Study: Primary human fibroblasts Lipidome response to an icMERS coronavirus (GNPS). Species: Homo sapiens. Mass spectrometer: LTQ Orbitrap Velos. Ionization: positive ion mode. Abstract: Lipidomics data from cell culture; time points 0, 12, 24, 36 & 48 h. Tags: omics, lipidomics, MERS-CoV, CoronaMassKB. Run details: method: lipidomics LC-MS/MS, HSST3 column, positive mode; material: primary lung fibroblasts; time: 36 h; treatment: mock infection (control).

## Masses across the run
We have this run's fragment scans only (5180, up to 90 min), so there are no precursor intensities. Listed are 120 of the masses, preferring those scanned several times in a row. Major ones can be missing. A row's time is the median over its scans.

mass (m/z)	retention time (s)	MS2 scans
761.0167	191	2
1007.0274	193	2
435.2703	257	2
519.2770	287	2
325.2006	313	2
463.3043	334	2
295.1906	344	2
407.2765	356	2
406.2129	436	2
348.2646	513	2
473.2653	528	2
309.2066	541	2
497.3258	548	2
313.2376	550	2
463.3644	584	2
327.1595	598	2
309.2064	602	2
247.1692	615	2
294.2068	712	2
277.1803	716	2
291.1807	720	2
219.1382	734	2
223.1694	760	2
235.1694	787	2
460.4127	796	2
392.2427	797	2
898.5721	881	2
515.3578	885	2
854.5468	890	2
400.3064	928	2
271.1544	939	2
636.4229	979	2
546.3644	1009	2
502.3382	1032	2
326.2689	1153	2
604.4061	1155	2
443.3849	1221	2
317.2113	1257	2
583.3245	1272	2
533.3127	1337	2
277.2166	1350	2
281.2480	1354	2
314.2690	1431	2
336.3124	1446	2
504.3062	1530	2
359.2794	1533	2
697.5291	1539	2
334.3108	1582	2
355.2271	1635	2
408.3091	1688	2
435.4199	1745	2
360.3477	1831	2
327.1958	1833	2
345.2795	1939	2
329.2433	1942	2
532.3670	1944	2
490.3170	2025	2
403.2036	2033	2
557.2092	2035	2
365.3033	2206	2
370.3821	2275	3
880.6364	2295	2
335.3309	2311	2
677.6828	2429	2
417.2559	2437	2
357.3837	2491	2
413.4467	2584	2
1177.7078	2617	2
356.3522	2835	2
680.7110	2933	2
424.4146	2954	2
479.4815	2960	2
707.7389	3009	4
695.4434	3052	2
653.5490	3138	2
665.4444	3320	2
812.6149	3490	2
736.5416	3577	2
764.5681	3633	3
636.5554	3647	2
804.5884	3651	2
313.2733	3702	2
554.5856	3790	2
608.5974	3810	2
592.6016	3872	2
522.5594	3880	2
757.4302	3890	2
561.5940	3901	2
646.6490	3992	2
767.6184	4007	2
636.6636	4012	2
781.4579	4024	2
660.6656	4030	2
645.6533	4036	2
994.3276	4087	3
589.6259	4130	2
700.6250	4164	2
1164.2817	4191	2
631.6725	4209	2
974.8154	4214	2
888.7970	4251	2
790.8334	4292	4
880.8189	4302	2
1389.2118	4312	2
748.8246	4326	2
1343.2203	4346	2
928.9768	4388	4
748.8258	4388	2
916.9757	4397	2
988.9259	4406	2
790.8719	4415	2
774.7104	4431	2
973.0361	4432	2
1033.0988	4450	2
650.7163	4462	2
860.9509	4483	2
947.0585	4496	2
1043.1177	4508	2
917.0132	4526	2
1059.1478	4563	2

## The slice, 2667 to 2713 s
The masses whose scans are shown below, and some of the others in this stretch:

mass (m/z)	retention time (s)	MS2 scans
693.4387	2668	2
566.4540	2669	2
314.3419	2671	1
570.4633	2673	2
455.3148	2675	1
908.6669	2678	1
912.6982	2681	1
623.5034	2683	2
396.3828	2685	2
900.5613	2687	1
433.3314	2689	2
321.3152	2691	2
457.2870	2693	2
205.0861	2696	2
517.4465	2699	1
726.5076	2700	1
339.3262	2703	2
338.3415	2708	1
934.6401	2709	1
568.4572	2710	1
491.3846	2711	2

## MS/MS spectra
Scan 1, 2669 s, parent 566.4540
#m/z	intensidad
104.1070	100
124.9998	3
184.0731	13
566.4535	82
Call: Ion formula C30H65NO6P+; adduct and structure open. Likely class: Glycerophospholipids.
Fragment ions: 566.4535: C30H65NO6P+ (precursor) | 184.0731: C5H15NO4P+ | 104.1070: C5H14NO+

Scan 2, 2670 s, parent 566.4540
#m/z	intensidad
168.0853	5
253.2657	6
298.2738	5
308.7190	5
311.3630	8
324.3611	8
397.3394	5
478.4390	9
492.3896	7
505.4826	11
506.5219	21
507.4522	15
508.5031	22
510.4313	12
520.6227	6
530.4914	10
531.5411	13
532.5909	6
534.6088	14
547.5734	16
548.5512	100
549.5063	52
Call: Ion formula C30H65NO6P+; adduct and structure open. This scan alone may not settle the call.

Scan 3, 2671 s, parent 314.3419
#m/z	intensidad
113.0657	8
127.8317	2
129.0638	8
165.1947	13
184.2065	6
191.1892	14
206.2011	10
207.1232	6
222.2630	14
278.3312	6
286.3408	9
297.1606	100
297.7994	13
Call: Best ion formula, uncertain: C20H44NO+. This scan alone may not settle the call. Some main peaks are unassigned, so the spectrum may be mixed.

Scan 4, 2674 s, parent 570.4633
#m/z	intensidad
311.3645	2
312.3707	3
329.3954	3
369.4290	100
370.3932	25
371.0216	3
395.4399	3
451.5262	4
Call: Best ion formula, uncertain: C33H62NO6+. The selected precursor is its M+2 isotope peak.

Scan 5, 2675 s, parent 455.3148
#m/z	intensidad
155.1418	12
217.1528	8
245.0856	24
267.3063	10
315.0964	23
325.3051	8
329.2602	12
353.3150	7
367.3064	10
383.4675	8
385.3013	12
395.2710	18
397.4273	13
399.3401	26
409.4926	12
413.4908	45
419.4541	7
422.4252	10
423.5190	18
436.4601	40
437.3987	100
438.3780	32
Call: Best ion formula, uncertain: C27H44NaO4+. This ion alone may not settle the call.

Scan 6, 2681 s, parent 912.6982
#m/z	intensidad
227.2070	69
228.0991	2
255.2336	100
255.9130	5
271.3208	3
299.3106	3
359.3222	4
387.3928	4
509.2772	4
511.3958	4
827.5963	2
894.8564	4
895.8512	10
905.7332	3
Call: Ion C48H98NO14+, likely [M+NH4]+ of C48H94O14; structure open. This scan alone may not settle the call.
Fragment ions: 255.2336: C16H31O2+
Ranked candidates for C48H94O14 [M+NH4]+: CCCCCCCCCCCCCC(=O)OCCOCCOCCOCCOCCOCCOCCOCCOCCOCCOCCOC(=O)CCCCCCCCCCC (in silico) 0.19 | not listed 0.81

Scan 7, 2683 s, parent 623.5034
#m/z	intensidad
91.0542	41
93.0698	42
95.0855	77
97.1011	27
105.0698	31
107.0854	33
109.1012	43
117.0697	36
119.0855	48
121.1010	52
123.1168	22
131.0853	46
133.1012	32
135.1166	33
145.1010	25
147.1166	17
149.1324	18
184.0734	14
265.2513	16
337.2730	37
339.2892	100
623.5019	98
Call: Ion C41H67O4+, likely [M+H-H2O]+ of C41H68O5; structure open. Likely class: Glycerolipids.
Fragment ions: 623.5019: C41H67O4+ (precursor) | 339.2892: C21H39O3+ | 337.2730: C21H37O3+ | 265.2513: C18H33O+ | 149.1324: C11H17+ | 147.1166: C11H15+ | 145.1010: C11H13+ | 135.1166: C10H15+ | 133.1012: C10H13+ | 131.0853: C10H11+ | 123.1168: C9H15+ | 121.1010: C9H13+ | 119.0855: C9H11+ | 117.0697: C9H9+ | 109.1012: C8H13+ | 107.0854: C8H11+ | 105.0698: C8H9+ | 97.1011: C7H13+ | 95.0855: C7H11+ | 93.0698: C7H9+ | 91.0542: C7H7+

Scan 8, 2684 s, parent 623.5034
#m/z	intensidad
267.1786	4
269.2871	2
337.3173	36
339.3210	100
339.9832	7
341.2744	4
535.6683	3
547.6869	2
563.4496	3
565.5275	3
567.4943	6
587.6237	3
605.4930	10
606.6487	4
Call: Ion formula C41H67O4+; adduct and structure open. This scan alone may not settle the call. Some main peaks are unassigned, so the spectrum may be mixed.

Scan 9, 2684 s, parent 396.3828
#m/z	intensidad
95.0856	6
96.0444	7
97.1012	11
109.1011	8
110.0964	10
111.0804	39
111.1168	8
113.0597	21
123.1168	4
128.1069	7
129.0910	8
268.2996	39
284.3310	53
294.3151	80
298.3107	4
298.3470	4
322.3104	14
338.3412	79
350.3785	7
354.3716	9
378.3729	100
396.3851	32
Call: Formula only (level 4): C25H49NO2, [M+H]+.
Fragment ions: 396.3851: C25H50NO2+ (precursor) | 378.3729: C25H48NO+ loss of H2O | 354.3716: C23H48NO+ loss of C2H2O | 350.3785: C24H48N+ loss of CH2O2 | 338.3412: C22H44NO+ loss of C3H6O | 322.3104: C21H40NO+ loss of C4H10O | 294.3151: C20H40N+ loss of C5H10O2 | 284.3310: C19H42N+ loss of C6H8O2 | 268.2996: C18H38N+ loss of C7H12O2 | 129.0910: C7H13O2+ | 128.1069: C7H14NO+ | 113.0597: C6H9O2+ | 111.1168: C8H15+ | 111.0804: C7H11O+ | 110.0964: C7H12N+ | 109.1011: C8H13+ | 97.1012: C7H13+ | 96.0444: C5H6NO+ | 95.0856: C7H11+

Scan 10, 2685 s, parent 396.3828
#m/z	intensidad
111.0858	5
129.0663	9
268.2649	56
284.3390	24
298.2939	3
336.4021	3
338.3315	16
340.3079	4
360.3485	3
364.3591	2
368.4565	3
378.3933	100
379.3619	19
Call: Best ion formula, uncertain: C25H50NO2+. Some main peaks are unassigned, so the spectrum may be mixed.

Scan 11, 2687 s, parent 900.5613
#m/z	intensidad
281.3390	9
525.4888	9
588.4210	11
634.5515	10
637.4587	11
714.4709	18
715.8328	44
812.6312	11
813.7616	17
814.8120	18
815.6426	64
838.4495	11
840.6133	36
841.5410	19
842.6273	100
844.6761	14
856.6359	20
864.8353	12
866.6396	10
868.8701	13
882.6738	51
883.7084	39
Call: Best ion formula, uncertain: C47H83NO13P+. This ion alone may not settle the call. Some main peaks are unassigned, so the spectrum may be mixed.

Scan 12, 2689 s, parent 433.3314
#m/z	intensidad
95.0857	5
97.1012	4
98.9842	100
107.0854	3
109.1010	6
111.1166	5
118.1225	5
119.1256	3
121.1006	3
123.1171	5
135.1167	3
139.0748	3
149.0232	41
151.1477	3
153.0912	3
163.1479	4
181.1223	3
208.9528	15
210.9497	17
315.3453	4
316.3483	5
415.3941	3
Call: Best ion formula, uncertain: C27H45O4+. Some main peaks are unassigned, so the spectrum may be mixed.

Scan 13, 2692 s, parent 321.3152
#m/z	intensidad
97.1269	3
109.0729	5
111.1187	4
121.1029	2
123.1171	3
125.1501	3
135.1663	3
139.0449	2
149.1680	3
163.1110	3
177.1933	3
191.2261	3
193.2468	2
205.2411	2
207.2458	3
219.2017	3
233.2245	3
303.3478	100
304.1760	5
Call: Ion formula C22H41O+; adduct and structure open. This scan alone may not settle the call. Some main peaks are unassigned, so the spectrum may be mixed.

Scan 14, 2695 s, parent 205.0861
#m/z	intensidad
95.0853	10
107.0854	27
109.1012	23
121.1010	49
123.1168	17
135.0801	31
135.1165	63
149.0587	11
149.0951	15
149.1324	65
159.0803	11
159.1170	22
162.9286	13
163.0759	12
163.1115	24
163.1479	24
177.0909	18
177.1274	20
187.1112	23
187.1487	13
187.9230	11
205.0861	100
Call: Ion formula C12H13O3+; adduct and structure open.

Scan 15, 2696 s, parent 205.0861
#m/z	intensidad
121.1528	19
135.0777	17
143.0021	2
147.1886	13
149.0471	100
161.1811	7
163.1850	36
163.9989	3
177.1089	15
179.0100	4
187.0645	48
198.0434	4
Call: Ion formula C12H13O3+; adduct and structure open. This scan alone may not settle the call. Some main peaks are unassigned, so the spectrum may be mixed.

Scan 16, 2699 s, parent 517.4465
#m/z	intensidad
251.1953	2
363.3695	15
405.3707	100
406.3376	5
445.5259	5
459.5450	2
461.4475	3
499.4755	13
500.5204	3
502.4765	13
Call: Ranked ion formulas (unconfirmed): C30H61O6+, score 0.18. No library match.

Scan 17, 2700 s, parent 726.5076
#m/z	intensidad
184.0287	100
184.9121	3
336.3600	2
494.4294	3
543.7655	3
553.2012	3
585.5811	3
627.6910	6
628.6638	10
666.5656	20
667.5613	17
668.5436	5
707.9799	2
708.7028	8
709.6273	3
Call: Best ion formula, uncertain: C40H73NO8P+.
Fragment ions: 184.0287: C8H9O3P+•

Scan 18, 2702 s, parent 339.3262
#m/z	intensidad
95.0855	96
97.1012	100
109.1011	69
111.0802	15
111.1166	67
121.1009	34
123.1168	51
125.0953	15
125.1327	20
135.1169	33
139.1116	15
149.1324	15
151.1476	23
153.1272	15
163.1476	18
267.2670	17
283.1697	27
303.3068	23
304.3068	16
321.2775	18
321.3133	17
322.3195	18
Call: Ion formula C22H43O2+; adduct and structure open.
Fragment ions: 321.3133: C22H41O+ loss of H2O | 267.2670: C18H35O+ loss of C4H8O | 163.1476: C12H19+ | 153.1272: C10H17O+ loss of C12H26O | 151.1476: C11H19+ loss of C11H24O2 | 149.1324: C11H17+ | 139.1116: C9H15O+ | 135.1169: C10H15+ | 125.1327: C9H17+ | 125.0953: C8H13O+ | 123.1168: C9H15+ | 121.1009: C9H13+ | 111.1166: C8H15+ | 111.0802: C7H11O+ | 109.1011: C8H13+ | 97.1012: C7H13+ | 95.0855: C7H11+

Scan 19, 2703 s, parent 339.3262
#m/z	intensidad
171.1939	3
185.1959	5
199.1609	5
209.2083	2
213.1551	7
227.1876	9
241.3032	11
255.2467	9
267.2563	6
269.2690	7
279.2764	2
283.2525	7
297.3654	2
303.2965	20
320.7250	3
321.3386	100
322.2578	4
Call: Ion formula C22H43O2+; adduct and structure open. This scan alone may not settle the call. Some main peaks are unassigned, so the spectrum may be mixed.

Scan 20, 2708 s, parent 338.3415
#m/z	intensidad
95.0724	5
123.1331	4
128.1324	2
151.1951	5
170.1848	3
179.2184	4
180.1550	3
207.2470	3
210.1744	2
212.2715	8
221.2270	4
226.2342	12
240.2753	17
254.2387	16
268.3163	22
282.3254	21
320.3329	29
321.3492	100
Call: Ion formula C22H44NO+; adduct and structure open. This ion alone may not settle the call.

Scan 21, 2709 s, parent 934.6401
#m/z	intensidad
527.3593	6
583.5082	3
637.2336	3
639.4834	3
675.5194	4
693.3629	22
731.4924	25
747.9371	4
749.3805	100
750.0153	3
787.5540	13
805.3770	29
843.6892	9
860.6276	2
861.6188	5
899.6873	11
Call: Best ion formula, uncertain: C56H88NO10+. This scan alone may not settle the call. Some main peaks are unassigned, so the spectrum may be mixed.

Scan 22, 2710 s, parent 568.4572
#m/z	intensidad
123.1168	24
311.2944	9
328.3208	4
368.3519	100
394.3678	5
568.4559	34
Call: Ion C33H62NO6+, likely [M+H]+ of C33H61NO6; structure open.
Fragment ions: 568.4559: C33H62NO6+ (precursor) | 394.3678: C25H48NO2+ loss of C8H14O4 | 368.3519: C23H46NO2+ | 328.3208: C20H42NO2+ | 311.2944: C20H39O2+ | 123.1168: C9H15+
Ranked candidates for C33H61NO6 [M+H]+: CCCCCCCCCCCCCCCCCC(=O)OCCN1C(C)(C)CC(OC(=O)CCC(=O)O)CC1(C)C (in silico) 0.21 | not listed 0.79

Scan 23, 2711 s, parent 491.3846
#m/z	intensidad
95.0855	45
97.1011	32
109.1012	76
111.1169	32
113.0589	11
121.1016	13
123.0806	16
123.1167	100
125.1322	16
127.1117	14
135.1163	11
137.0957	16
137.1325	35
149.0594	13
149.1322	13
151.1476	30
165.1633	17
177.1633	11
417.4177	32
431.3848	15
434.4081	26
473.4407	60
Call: Fragments with one fitting formula: 165.1633 C12H21+, 151.1476 C11H19+, 149.1322 C11H17+, 137.1325 C10H17+, 135.1163 C10H15+, 125.1322 C9H17+, 123.1167 C9H15+, 121.1016 C9H13+, 111.1169 C8H15+, 109.1012 C8H13+, 97.1011 C7H13+, 95.0855 C7H11+. No formula scored well. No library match.

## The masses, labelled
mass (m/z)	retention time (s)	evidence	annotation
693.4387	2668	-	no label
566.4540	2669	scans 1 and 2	C30H65NO6P+
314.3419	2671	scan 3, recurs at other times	tentatively C20H44NO+ (the spectrum may be mixed) (perhaps background, or a peak's tail)
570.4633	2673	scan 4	perhaps an isotope peak of C33H62NO6+
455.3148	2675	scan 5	tentatively C27H44NaO4+
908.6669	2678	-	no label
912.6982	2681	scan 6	probably C48H94O14 [M+NH4]+
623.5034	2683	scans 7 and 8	probably C41H68O5 [M+H-H2O]+
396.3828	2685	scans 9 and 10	probably C25H49NO2 [M+H]+
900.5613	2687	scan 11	tentatively C47H83NO13P+ (the spectrum may be mixed)
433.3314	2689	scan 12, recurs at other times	tentatively C27H45O4+ (the spectrum may be mixed) (perhaps background, or a peak's tail)
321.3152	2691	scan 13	probably C22H41O+ (the spectrum may be mixed)
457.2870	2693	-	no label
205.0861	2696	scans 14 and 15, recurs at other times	probably C12H13O3+ (perhaps background, or a peak's tail)
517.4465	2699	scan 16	no label
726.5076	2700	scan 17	tentatively C40H73NO8P+
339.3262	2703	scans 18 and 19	C22H43O2+
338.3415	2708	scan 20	probably C22H44NO+
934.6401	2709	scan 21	tentatively C56H88NO10+ (the spectrum may be mixed)
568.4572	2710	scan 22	probably C33H61NO6 [M+H]+
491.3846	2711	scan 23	no label